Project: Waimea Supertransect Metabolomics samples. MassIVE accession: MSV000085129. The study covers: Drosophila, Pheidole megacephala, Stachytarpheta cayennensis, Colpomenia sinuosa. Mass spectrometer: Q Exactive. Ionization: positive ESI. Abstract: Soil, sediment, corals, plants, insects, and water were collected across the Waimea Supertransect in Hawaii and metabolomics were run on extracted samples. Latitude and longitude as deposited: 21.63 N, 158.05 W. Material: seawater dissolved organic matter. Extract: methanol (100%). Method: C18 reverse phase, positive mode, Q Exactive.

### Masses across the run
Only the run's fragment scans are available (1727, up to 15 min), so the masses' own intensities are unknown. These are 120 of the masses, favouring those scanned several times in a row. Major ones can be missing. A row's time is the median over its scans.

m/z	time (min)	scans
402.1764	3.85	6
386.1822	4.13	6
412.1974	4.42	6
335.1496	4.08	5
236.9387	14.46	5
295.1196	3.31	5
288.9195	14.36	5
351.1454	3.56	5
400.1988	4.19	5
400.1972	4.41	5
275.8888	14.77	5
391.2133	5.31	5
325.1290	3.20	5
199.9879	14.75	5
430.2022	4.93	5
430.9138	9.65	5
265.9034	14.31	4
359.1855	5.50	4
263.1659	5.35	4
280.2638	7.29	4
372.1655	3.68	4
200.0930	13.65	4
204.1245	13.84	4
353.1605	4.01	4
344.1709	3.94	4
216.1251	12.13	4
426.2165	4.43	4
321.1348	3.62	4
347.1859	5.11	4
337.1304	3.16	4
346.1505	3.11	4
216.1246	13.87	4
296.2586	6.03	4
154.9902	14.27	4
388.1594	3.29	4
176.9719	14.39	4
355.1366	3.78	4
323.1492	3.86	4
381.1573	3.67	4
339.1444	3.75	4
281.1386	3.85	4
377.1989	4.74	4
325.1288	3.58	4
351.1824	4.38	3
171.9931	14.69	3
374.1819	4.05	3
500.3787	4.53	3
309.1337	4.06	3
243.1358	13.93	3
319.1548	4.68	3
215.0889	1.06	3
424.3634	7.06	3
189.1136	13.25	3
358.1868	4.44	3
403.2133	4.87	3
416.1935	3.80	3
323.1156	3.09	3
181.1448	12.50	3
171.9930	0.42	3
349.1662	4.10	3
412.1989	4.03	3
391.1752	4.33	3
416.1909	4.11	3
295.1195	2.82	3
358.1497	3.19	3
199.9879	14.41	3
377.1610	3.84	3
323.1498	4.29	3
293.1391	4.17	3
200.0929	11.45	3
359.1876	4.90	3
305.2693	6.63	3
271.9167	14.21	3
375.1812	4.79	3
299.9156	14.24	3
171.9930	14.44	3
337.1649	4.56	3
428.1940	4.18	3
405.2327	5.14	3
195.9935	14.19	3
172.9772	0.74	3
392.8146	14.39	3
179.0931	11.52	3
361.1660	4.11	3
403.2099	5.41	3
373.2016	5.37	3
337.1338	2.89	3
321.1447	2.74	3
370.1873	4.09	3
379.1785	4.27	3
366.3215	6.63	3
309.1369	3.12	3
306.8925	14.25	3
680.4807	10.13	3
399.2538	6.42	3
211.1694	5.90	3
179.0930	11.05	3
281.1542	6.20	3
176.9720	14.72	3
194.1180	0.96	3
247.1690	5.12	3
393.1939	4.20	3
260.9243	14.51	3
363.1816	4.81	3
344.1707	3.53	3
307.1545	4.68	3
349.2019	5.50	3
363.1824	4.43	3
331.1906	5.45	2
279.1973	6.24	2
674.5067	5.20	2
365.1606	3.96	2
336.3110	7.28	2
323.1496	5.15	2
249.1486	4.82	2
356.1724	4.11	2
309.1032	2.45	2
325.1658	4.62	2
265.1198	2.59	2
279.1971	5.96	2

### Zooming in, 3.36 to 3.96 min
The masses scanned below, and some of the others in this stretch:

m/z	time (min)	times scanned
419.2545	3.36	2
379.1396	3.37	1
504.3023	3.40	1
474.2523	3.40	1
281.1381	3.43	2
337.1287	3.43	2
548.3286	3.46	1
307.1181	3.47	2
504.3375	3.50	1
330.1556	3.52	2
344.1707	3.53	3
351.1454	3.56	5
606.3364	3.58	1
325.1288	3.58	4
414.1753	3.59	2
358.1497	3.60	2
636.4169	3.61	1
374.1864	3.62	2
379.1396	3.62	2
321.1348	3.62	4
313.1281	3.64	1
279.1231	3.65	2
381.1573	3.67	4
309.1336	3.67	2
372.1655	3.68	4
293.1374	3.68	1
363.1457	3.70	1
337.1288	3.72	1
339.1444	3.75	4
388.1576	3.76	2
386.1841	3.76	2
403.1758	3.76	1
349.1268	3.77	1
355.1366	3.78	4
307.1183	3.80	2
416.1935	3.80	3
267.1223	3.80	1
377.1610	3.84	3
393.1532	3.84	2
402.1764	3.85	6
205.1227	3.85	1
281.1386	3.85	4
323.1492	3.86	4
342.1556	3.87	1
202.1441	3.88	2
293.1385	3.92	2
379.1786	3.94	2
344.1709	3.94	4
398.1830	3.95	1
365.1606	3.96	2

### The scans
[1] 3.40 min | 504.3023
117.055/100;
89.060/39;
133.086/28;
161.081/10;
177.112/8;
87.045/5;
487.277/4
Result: Likely COC(=O)COCCOCCOCCOCCOCCOCCOCCOCCOCCO (C21H42O12, [M+NH4]+). (p = 0.79).
Fragment ions: m/z 87.045 C4H7O2+; m/z 89.060 C4H9O2+; m/z 117.055 C5H9O3+; m/z 133.086 C6H13O3+; m/z 161.081 C7H13O4+; m/z 177.112 C8H17O4+
Structure candidates for C21H42O12 [M+NH4]+, most likely first: COC(=O)COCCOCCOCCOCCOCCOCCOCCOCCOCCO, p=0.79; something else, p=0.21

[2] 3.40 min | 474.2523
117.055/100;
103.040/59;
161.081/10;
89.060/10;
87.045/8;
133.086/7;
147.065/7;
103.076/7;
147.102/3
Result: Likely COC(=O)COCCOCCOCCOCCOCCOCCOCCOCC(=O)O (C19H36O12, [M+NH4]+). (p = 0.72). Class: Carboxylic acids and derivatives.
Fragment ions: m/z 87.045 C4H7O2+; m/z 89.060 C4H9O2+; m/z 103.040 C4H7O3+; m/z 103.076 C5H11O2+; m/z 117.055 C5H9O3+; m/z 133.086 C6H13O3+; m/z 147.065 C6H11O4+; m/z 161.081 C7H13O4+
Structure candidates for C19H36O12 [M+NH4]+, most likely first: COC(=O)COCCOCCOCCOCCOCCOCCOCCOCC(=O)O, p=0.72; something else, p=0.28

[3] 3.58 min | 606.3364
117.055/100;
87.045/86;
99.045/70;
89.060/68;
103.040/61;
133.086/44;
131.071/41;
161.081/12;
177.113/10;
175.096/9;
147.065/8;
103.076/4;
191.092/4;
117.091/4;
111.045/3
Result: C25H52NO15+; most likely C25H48O15 as [M+NH4]+. No structure assigned. (p = 0.94).
Fragment ions: m/z 87.045 C4H7O2+; m/z 89.060 C4H9O2+; m/z 99.045 C5H7O2+; m/z 103.040 C4H7O3+; m/z 103.076 C5H11O2+; m/z 117.055 C5H9O3+; m/z 131.071 C6H11O3+; m/z 133.086 C6H13O3+; m/z 147.065 C6H11O4+; m/z 161.081 C7H13O4+; m/z 175.096 C8H15O4+; m/z 177.113 C8H17O4+

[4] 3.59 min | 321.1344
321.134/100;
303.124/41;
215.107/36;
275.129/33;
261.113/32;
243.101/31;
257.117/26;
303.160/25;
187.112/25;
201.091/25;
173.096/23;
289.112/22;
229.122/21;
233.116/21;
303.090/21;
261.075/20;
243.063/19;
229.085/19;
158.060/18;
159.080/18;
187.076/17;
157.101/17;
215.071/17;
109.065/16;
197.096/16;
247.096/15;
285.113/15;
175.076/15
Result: Composition C17H21O6+; not identified further. This scan alone may not settle the call. (p = 0.98).
Fragment ions: m/z 109.065 C7H9O+; m/z 157.101 C12H13+; m/z 159.080 C11H11O+; m/z 173.096 C12H13O+; m/z 175.076 C11H11O2+; m/z 187.076 C12H11O2+; m/z 187.112 C13H15O+; m/z 197.096 C14H13O+; m/z 201.091 C13H13O2+; m/z 215.071 C13H11O3+; m/z 215.107 C14H15O2+; m/z 247.096 C14H15O4+ loss of C3H6O2; m/z 261.113 C15H17O4+ loss of C2H4O2; m/z 275.129 C16H19O4+ loss of CH2O2; m/z 285.113 C17H17O4+ loss of 2 H2O; m/z 303.124 C17H19O5+ loss of H2O; m/z 321.134 C17H21O6+ (precursor)

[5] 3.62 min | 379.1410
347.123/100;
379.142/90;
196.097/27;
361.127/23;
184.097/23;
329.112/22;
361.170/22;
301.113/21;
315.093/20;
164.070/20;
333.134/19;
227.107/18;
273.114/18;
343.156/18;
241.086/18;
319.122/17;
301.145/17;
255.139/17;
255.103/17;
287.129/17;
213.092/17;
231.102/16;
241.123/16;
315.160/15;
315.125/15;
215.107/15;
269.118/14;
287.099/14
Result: Ion formula probably C19H23O8+. This scan alone may not settle the call. (p = 0.81).
Fragment ions: m/z 213.092 C14H13O2+; m/z 215.107 C14H15O2+; m/z 227.107 C15H15O2+; m/z 231.102 C14H15O3+; m/z 241.086 C15H13O3+; m/z 241.123 C16H17O2+; m/z 255.103 C16H15O3+; m/z 255.139 C17H19O2+; m/z 269.118 C17H17O3+; m/z 273.114 C16H17O4+; m/z 287.129 C17H19O4+ loss of C2H4O4; m/z 301.145 C18H21O4+ loss of CH2O4; m/z 315.125 C18H19O5+ loss of CH2O2 + H2O; m/z 333.134 C18H21O6+ loss of CH2O2; m/z 379.142 C19H23O8+ (precursor)

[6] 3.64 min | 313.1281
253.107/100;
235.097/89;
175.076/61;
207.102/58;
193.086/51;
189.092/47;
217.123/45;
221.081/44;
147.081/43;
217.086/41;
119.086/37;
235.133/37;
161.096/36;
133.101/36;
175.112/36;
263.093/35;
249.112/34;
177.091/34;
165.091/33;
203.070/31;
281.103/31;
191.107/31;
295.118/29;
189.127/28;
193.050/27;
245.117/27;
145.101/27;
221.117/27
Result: Composition C15H21O7+; not identified further. (p = 1.00).
Fragment ions: m/z 119.086 C9H11+; m/z 133.101 C10H13+; m/z 145.101 C11H13+; m/z 147.081 C10H11O+; m/z 161.096 C11H13O+; m/z 165.091 C10H13O2+; m/z 175.076 C11H11O2+; m/z 175.112 C12H15O+; m/z 177.091 C11H13O2+; m/z 189.092 C12H13O2+; m/z 189.127 C13H17O+; m/z 191.107 C12H15O2+; m/z 193.050 C10H9O4+; m/z 193.086 C11H13O3+; m/z 203.070 C12H11O3+; m/z 207.102 C12H15O3+; m/z 217.086 C13H13O3+; m/z 217.123 C14H17O2+ loss of CH4O5; m/z 221.081 C12H13O4+ loss of C3H8O3; m/z 235.097 C13H15O4+ loss of C2H6O3; m/z 249.112 C14H17O4+ loss of CH2O2 + H2O; m/z 253.107 C13H17O5+ loss of C2H4O2; m/z 263.093 C14H15O5+; m/z 281.103 C14H17O6+ loss of CH4O; m/z 295.118 C15H19O6+ loss of H2O

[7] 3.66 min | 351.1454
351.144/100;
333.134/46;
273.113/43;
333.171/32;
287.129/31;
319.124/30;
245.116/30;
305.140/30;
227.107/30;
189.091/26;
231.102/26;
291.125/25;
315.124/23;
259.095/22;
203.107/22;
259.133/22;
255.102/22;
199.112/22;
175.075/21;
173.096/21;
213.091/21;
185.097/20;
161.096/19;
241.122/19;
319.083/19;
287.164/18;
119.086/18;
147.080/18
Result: C18H23O7+; most likely C18H22O7 as [M+H]+. No structure assigned. (p = 0.86).
Fragment ions: m/z 119.086 C9H11+; m/z 147.080 C10H11O+; m/z 161.096 C11H13O+; m/z 173.096 C12H13O+; m/z 175.075 C11H11O2+; m/z 185.097 C13H13O+; m/z 189.091 C12H13O2+; m/z 199.112 C14H15O+; m/z 203.107 C13H15O2+; m/z 213.091 C14H13O2+; m/z 227.107 C15H15O2+; m/z 231.102 C14H15O3+; m/z 241.122 C16H17O2+; m/z 255.102 C16H15O3+; m/z 259.133 C16H19O3+ loss of C2H4O4; m/z 273.113 C16H17O4+ loss of C2H6O3; m/z 287.129 C17H19O4+ loss of CH2O2 + H2O; m/z 291.125 C16H19O5+ loss of C2H4O2; m/z 305.140 C17H21O5+ loss of CH2O2; m/z 315.124 C18H19O5+ loss of 2 H2O; m/z 333.134 C18H21O6+ loss of H2O; m/z 351.144 C18H23O7+ (precursor)

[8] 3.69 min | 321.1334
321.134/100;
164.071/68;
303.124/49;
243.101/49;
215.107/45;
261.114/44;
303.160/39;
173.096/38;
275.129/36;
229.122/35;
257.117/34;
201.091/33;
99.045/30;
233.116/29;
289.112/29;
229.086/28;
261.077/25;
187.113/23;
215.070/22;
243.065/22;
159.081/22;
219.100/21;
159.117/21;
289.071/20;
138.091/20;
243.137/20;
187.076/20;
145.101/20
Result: Composition C17H21O6+; not identified further. (p = 1.00).
Fragment ions: m/z 99.045 C5H7O2+; m/z 145.101 C11H13+; m/z 159.081 C11H11O+; m/z 159.117 C12H15+; m/z 173.096 C12H13O+; m/z 187.076 C12H11O2+; m/z 187.113 C13H15O+; m/z 201.091 C13H13O2+; m/z 215.070 C13H11O3+; m/z 215.107 C14H15O2+; m/z 229.086 C14H13O3+ loss of C3H8O3; m/z 243.065 C14H11O4+; m/z 261.077 C14H13O5+ loss of C3H8O; m/z 261.114 C15H17O4+ loss of C2H4O2; m/z 275.129 C16H19O4+ loss of CH2O2; m/z 303.124 C17H19O5+ loss of H2O; m/z 321.134 C17H21O6+ (precursor)

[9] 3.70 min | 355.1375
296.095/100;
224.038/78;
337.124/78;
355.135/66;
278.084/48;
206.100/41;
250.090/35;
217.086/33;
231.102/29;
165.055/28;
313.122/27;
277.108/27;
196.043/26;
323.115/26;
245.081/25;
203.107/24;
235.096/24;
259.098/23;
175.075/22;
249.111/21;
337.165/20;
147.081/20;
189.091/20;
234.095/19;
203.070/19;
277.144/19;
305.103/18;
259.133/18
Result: Reads as calcium adduct ion (CaC15H27N2O3S+). (p = 0.61)

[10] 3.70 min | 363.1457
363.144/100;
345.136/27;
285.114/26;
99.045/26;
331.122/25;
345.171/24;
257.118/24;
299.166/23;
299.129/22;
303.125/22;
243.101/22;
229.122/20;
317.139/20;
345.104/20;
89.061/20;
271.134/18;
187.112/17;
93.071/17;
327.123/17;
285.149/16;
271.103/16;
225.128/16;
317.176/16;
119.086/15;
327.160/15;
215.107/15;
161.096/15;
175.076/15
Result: Ion formula probably C19H23O7+. (p = 0.60).
Fragment ions: m/z 89.061 C4H9O2+; m/z 93.071 C7H9+; m/z 99.045 C5H7O2+; m/z 119.086 C9H11+; m/z 161.096 C11H13O+; m/z 175.076 C11H11O2+; m/z 187.112 C13H15O+; m/z 215.107 C14H15O2+; m/z 225.128 C16H17O+; m/z 229.122 C15H17O2+; m/z 243.101 C15H15O3+; m/z 257.118 C16H17O3+; m/z 271.134 C17H19O3+ loss of C2H4O4; m/z 285.114 C17H17O4+ loss of C2H6O3; m/z 285.149 C18H21O3+ loss of CH2O4; m/z 299.129 C18H19O4+ loss of CH2O2 + H2O; m/z 303.125 C17H19O5+ loss of C2H4O2; m/z 317.139 C18H21O5+ loss of CH2O2; m/z 327.123 C19H19O5+ loss of 2 H2O; m/z 345.136 C19H21O6+ loss of H2O; m/z 363.144 C19H23O7+ (precursor)

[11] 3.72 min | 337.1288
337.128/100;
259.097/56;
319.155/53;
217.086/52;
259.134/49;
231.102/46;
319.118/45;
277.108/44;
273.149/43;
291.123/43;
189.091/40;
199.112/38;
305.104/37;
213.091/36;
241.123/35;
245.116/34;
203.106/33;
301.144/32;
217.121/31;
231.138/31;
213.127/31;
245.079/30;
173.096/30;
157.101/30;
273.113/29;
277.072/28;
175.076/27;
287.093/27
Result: Ion formula probably C17H21O7+. Possibly formed in the source. (p = 0.65).
Fragment ions: m/z 157.101 C12H13+; m/z 173.096 C12H13O+; m/z 175.076 C11H11O2+; m/z 189.091 C12H13O2+; m/z 199.112 C14H15O+; m/z 203.106 C13H15O2+; m/z 213.091 C14H13O2+; m/z 213.127 C15H17O+; m/z 217.086 C13H13O3+; m/z 231.102 C14H15O3+; m/z 231.138 C15H19O2+; m/z 241.123 C16H17O2+ loss of CH4O5; m/z 259.097 C15H15O4+ loss of C2H6O3; m/z 259.134 C16H19O3+ loss of CH2O4; m/z 273.113 C16H17O4+ loss of CH2O2 + H2O; m/z 277.072 C14H13O6+ loss of C3H8O; m/z 277.108 C15H17O5+ loss of C2H4O2; m/z 287.093 C16H15O5+; m/z 291.123 C16H19O5+ loss of CH2O2; m/z 305.104 C16H17O6+ loss of CH4O; m/z 319.118 C17H19O6+ loss of H2O; m/z 337.128 C17H21O7+ (precursor)

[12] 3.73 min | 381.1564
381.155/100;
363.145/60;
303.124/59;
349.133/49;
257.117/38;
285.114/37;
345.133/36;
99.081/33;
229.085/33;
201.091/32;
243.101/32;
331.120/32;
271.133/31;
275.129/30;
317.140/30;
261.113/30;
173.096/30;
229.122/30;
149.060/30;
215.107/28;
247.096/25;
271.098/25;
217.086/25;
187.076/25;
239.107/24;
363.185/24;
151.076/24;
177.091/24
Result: Ion formula probably C19H25O8+. (p = 0.63).
Fragment ions: m/z 99.081 C6H11O+; m/z 149.060 C9H9O2+; m/z 151.076 C9H11O2+; m/z 173.096 C12H13O+; m/z 177.091 C11H13O2+; m/z 187.076 C12H11O2+; m/z 201.091 C13H13O2+; m/z 215.107 C14H15O2+; m/z 217.086 C13H13O3+; m/z 229.122 C15H17O2+; m/z 239.107 C16H15O2+; m/z 243.101 C15H15O3+; m/z 261.113 C15H17O4+; m/z 271.098 C16H15O4+; m/z 271.133 C17H19O3+; m/z 275.129 C16H19O4+; m/z 285.114 C17H17O4+; m/z 303.124 C17H19O5+ loss of C2H6O3; m/z 317.140 C18H21O5+ loss of CH2O2 + H2O; m/z 331.120 C18H19O6+; m/z 345.133 C19H21O6+ loss of 2 H2O; m/z 363.145 C19H23O7+ loss of H2O; m/z 381.155 C19H25O8+ (precursor)

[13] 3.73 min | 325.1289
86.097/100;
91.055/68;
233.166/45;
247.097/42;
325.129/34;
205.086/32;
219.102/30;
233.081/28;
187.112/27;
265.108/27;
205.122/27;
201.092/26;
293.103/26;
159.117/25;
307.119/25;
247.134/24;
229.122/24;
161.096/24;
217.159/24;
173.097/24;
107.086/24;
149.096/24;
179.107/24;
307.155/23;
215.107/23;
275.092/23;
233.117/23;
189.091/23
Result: Losses from the precursor: H2O to 307.119, CH4O to 293.103, C2H4O2 to 265.108, C6H8O6 to 149.096. By mass alone: 159.117 C12H15+, 107.086 C8H11+, 91.055 C7H7+, 86.097 C5H12N+. Possible markers: 91.055 (benzyl or tropylium), 86.097 (leucine or isoleucine immonium).

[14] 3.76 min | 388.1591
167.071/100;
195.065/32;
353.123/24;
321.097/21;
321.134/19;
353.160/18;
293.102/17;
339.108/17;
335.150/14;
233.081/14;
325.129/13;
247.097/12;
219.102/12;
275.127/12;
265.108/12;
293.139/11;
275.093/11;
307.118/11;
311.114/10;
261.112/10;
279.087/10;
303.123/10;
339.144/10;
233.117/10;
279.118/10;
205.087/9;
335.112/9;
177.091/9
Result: C17H26NO9+; most likely C17H22O9 as [M+NH4]+. No structure assigned. This scan alone may not settle the call. (p = 0.81).
Fragment ions: m/z 167.071 C9H11O3+; m/z 177.091 C11H13O2+; m/z 195.065 C10H11O4+; m/z 205.087 C12H13O3+; m/z 219.102 C13H15O3+; m/z 233.117 C14H17O3+; m/z 247.097 C14H15O4+; m/z 265.108 C14H17O5+; m/z 275.093 C15H15O5+; m/z 279.087 C14H15O6+; m/z 293.102 C15H17O6+; m/z 293.139 C16H21O5+ loss of CH5NO4; m/z 307.118 C16H19O6+; m/z 311.114 C15H19O7+ loss of C2H7NO2; m/z 321.097 C16H17O7+; m/z 325.129 C16H21O7+ loss of CH5NO2; m/z 335.112 C17H19O7+ loss of 2 H2O + NH3; m/z 339.108 C16H19O8+; m/z 353.123 C17H21O8+ loss of H2O + NH3

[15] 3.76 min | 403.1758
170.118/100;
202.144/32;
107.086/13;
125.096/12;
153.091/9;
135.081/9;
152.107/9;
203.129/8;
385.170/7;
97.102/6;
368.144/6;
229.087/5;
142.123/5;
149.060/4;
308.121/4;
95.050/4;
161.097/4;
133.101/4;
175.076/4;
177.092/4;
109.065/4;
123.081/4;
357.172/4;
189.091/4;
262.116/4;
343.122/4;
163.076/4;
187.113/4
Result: Ion formula probably C22H27O7+. This scan alone may not settle the call. Some main peaks are unassigned, so the spectrum may be mixed.

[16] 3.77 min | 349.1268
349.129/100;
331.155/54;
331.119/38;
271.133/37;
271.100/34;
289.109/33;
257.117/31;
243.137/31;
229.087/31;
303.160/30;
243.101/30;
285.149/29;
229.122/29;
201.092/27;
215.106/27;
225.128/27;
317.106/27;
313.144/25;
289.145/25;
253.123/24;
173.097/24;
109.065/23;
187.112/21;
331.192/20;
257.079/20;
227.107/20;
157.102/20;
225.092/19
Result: Composition C16H22NaO7+; not identified further. This ion alone may not settle the call. (p = 0.92).
Fragment ions: m/z 109.065 C7H9O+; m/z 157.102 C12H13+; m/z 173.097 C12H13O+; m/z 187.112 C13H15O+; m/z 201.092 C13H13O2+; m/z 215.106 C12H16NaO2+; m/z 225.092 C15H13O2+; m/z 227.107 C15H15O2+; m/z 229.087 C14H13O3+; m/z 229.122 C13H18NaO2+; m/z 243.101 C13H16NaO3+; m/z 243.137 C14H20NaO2+; m/z 257.079 C13H14NaO4+ loss of C3H8O3; m/z 289.109 C16H17O5+; m/z 349.129 C16H22NaO7+ (precursor)

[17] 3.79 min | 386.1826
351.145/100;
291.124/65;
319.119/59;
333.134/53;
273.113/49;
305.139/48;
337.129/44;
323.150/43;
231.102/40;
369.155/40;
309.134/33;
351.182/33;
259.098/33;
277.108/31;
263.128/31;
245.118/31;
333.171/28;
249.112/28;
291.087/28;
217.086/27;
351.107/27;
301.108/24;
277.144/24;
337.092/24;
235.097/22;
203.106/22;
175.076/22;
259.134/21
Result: C18H28NO8+; most likely C18H24O8 as [M+NH4]+. No structure assigned. (p = 0.97).
Fragment ions: m/z 175.076 C11H11O2+; m/z 203.106 C13H15O2+; m/z 235.097 C13H15O4+; m/z 245.118 C15H17O3+; m/z 249.112 C14H17O4+; m/z 259.098 C15H15O4+; m/z 259.134 C16H19O3+; m/z 263.128 C15H19O4+; m/z 273.113 C16H17O4+; m/z 277.108 C15H17O5+; m/z 277.144 C16H21O4+; m/z 291.087 C15H15O6+; m/z 291.124 C16H19O5+; m/z 301.108 C17H17O5+; m/z 305.139 C17H21O5+; m/z 309.134 C16H21O6+ loss of C2H7NO2; m/z 319.119 C17H19O6+; m/z 323.150 C17H23O6+ loss of CH5NO2; m/z 333.134 C18H21O6+ loss of 2 H2O + NH3; m/z 337.129 C17H21O7+; m/z 351.145 C18H23O7+ loss of H2O + NH3; m/z 369.155 C18H25O8+ loss of NH3

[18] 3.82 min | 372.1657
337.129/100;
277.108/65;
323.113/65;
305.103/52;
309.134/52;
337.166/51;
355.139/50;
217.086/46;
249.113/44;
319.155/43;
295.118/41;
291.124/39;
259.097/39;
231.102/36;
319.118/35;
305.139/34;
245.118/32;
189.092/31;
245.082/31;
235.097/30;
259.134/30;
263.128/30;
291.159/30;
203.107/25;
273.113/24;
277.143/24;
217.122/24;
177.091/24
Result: C17H26NO8+; most likely C17H22O8 as [M+NH4]+. No structure assigned. (p = 0.98).
Fragment ions: m/z 177.091 C11H13O2+; m/z 189.092 C12H13O2+; m/z 203.107 C13H15O2+; m/z 231.102 C14H15O3+; m/z 235.097 C13H15O4+; m/z 245.082 C14H13O4+; m/z 245.118 C15H17O3+; m/z 249.113 C14H17O4+; m/z 259.097 C15H15O4+; m/z 259.134 C16H19O3+; m/z 263.128 C15H19O4+; m/z 273.113 C16H17O4+; m/z 277.108 C15H17O5+; m/z 277.143 C16H21O4+ loss of CH5NO4; m/z 291.124 C16H19O5+; m/z 295.118 C15H19O6+ loss of C2H7NO2; m/z 305.103 C16H17O6+; m/z 309.134 C16H21O6+ loss of CH5NO2; m/z 319.118 C17H19O6+ loss of 2 H2O + NH3; m/z 323.113 C16H19O7+; m/z 337.129 C17H21O7+ loss of H2O + NH3; m/z 355.139 C17H23O8+ loss of NH3

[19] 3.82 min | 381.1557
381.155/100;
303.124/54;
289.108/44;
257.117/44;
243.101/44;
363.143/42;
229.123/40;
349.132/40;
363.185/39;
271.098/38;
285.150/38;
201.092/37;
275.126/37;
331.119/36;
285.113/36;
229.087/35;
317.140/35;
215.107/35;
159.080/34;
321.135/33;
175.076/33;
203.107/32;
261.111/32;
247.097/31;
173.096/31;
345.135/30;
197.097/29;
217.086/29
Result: C19H25O8+; most likely C19H24O8 as [M+H]+. No structure assigned. (p = 0.73).
Fragment ions: m/z 159.080 C11H11O+; m/z 173.096 C12H13O+; m/z 175.076 C11H11O2+; m/z 197.097 C14H13O+; m/z 201.092 C13H13O2+; m/z 203.107 C13H15O2+; m/z 215.107 C14H15O2+; m/z 217.086 C13H13O3+; m/z 229.087 C14H13O3+; m/z 229.123 C15H17O2+; m/z 243.101 C15H15O3+; m/z 247.097 C14H15O4+; m/z 257.117 C16H17O3+; m/z 271.098 C16H15O4+; m/z 285.113 C17H17O4+; m/z 285.150 C18H21O3+ loss of CH4O5; m/z 289.108 C16H17O5+ loss of C3H8O3; m/z 303.124 C17H19O5+ loss of C2H6O3; m/z 317.140 C18H21O5+ loss of CH2O2 + H2O; m/z 321.135 C17H21O6+ loss of C2H4O2; m/z 331.119 C18H19O6+; m/z 345.135 C19H21O6+ loss of 2 H2O; m/z 381.155 C19H25O8+ (precursor)

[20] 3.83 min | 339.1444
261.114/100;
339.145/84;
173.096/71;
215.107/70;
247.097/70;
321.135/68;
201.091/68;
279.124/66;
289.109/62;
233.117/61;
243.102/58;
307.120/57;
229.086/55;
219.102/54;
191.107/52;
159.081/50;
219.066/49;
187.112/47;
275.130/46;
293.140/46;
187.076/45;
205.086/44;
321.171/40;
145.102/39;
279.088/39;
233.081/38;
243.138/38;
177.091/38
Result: Composition C17H23O7+; not identified further. (p = 1.00).
Fragment ions: m/z 145.102 C11H13+; m/z 159.081 C11H11O+; m/z 173.096 C12H13O+; m/z 177.091 C11H13O2+; m/z 187.076 C12H11O2+; m/z 187.112 C13H15O+; m/z 191.107 C12H15O2+; m/z 201.091 C13H13O2+; m/z 215.107 C14H15O2+; m/z 219.066 C12H11O4+; m/z 219.102 C13H15O3+; m/z 229.086 C14H13O3+; m/z 233.081 C13H13O4+; m/z 233.117 C14H17O3+; m/z 243.102 C15H15O3+; m/z 243.138 C16H19O2+ loss of CH4O5; m/z 247.097 C14H15O4+ loss of C3H8O3; m/z 261.114 C15H17O4+ loss of C2H6O3; m/z 275.130 C16H19O4+ loss of CH2O2 + H2O; m/z 279.088 C14H15O6+ loss of C3H8O; m/z 279.124 C15H19O5+ loss of C2H4O2; m/z 289.109 C16H17O5+; m/z 293.140 C16H21O5+ loss of CH2O2; m/z 307.120 C16H19O6+ loss of CH4O; m/z 321.135 C17H21O6+ loss of H2O; m/z 339.145 C17H23O7+ (precursor)

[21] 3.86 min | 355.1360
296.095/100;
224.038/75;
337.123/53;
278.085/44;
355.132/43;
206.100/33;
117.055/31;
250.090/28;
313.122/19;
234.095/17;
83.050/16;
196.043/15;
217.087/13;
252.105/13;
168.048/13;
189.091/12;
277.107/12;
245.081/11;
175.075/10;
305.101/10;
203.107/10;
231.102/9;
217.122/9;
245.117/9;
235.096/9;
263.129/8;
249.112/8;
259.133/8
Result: Reads as calcium adduct ion (CaC15H27N2O3S+). (p = 0.61)

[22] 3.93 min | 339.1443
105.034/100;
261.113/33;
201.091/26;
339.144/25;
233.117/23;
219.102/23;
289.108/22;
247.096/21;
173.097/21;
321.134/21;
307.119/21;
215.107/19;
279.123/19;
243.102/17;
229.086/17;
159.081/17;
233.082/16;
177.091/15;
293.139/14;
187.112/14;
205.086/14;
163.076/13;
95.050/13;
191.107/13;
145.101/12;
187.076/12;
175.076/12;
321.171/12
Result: Composition C17H23O7+; not identified further. (p = 1.00).
Fragment ions: m/z 95.050 C6H7O+; m/z 105.034 C7H5O+; m/z 145.101 C11H13+; m/z 159.081 C11H11O+; m/z 163.076 C10H11O2+; m/z 173.097 C12H13O+; m/z 175.076 C11H11O2+; m/z 177.091 C11H13O2+; m/z 187.076 C12H11O2+; m/z 187.112 C13H15O+; m/z 191.107 C12H15O2+; m/z 201.091 C13H13O2+; m/z 205.086 C12H13O3+; m/z 215.107 C14H15O2+; m/z 219.102 C13H15O3+; m/z 229.086 C14H13O3+; m/z 233.082 C13H13O4+; m/z 233.117 C14H17O3+; m/z 243.102 C15H15O3+; m/z 247.096 C14H15O4+ loss of C3H8O3; m/z 261.113 C15H17O4+ loss of C2H6O3; m/z 279.123 C15H19O5+ loss of C2H4O2; m/z 289.108 C16H17O5+; m/z 293.139 C16H21O5+ loss of CH2O2; m/z 307.119 C16H19O6+ loss of CH4O; m/z 321.134 C17H21O6+ loss of H2O; m/z 339.144 C17H23O7+ (precursor)

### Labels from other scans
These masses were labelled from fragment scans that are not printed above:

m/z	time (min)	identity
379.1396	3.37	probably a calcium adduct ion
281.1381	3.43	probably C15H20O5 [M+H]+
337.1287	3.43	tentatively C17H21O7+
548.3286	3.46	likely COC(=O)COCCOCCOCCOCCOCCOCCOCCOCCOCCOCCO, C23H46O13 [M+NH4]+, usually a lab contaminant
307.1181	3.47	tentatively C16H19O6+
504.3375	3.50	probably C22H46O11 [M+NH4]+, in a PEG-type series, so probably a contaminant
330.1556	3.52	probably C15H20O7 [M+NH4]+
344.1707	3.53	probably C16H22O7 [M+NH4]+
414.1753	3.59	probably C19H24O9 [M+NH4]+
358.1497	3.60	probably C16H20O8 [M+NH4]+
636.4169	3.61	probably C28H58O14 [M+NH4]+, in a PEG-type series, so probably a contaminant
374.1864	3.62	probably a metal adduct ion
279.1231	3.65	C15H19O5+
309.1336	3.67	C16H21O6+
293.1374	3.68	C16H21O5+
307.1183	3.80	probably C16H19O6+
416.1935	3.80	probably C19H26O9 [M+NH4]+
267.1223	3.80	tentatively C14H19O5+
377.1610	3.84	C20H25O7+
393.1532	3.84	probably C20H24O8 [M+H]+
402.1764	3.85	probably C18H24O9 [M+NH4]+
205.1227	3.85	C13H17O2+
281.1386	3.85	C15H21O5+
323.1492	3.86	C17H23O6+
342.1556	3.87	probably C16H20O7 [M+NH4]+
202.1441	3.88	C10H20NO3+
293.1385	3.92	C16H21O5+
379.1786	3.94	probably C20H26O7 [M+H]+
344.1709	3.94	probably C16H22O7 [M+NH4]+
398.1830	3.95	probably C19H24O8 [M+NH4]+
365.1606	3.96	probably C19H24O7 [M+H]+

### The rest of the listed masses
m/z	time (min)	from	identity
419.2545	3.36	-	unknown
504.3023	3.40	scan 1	likely COC(=O)COCCOCCOCCOCCOCCOCCOCCOCCOCCO, C21H42O12 [M+NH4]+, usually a lab contaminant
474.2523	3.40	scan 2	likely COC(=O)COCCOCCOCCOCCOCCOCCOCCOCC(=O)O, C19H36O12 [M+NH4]+, usually a lab contaminant
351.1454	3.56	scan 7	probably C18H22O7 [M+H]+
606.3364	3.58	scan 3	probably C25H48O15 [M+NH4]+
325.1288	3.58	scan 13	unknown
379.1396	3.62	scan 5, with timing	probably [M+H-H2O]+ of the molecule that gives 414.1753 (C19H24O9)
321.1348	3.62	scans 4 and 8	probably C17H21O6+
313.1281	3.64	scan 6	C15H21O7+
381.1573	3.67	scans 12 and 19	probably C19H24O8 [M+H]+
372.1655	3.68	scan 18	probably C17H22O8 [M+NH4]+
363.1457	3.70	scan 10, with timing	probably [M+H-H2O]+ of the molecule that gives 381.1573 (C19H24O8)
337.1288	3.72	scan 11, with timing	probably [M+H-H2O]+ of the molecule that gives 372.1655 (C17H22O8)
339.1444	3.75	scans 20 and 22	C17H23O7+
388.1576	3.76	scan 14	probably C17H22O9 [M+NH4]+
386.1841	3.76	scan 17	probably C18H24O8 [M+NH4]+
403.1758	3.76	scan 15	tentatively C22H27O7+ (the spectrum may be mixed)
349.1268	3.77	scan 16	probably C16H22NaO7+
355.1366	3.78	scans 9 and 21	probably a calcium adduct ion

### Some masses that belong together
- At 3.59 min, 2 masses probably come from one molecule, C19H24O9: 414.1753 [M+NH4]+ and 379.1396 [M+H-H2O]+.
- At 3.67 min, 2 masses probably come from one molecule, C19H24O8: 381.1573 [M+H]+ and 363.1457 [M+H-H2O]+.
- At 3.68 min, 2 masses probably come from one molecule, C17H22O8: 372.1655 [M+NH4]+ and 337.1288 [M+H-H2O]+.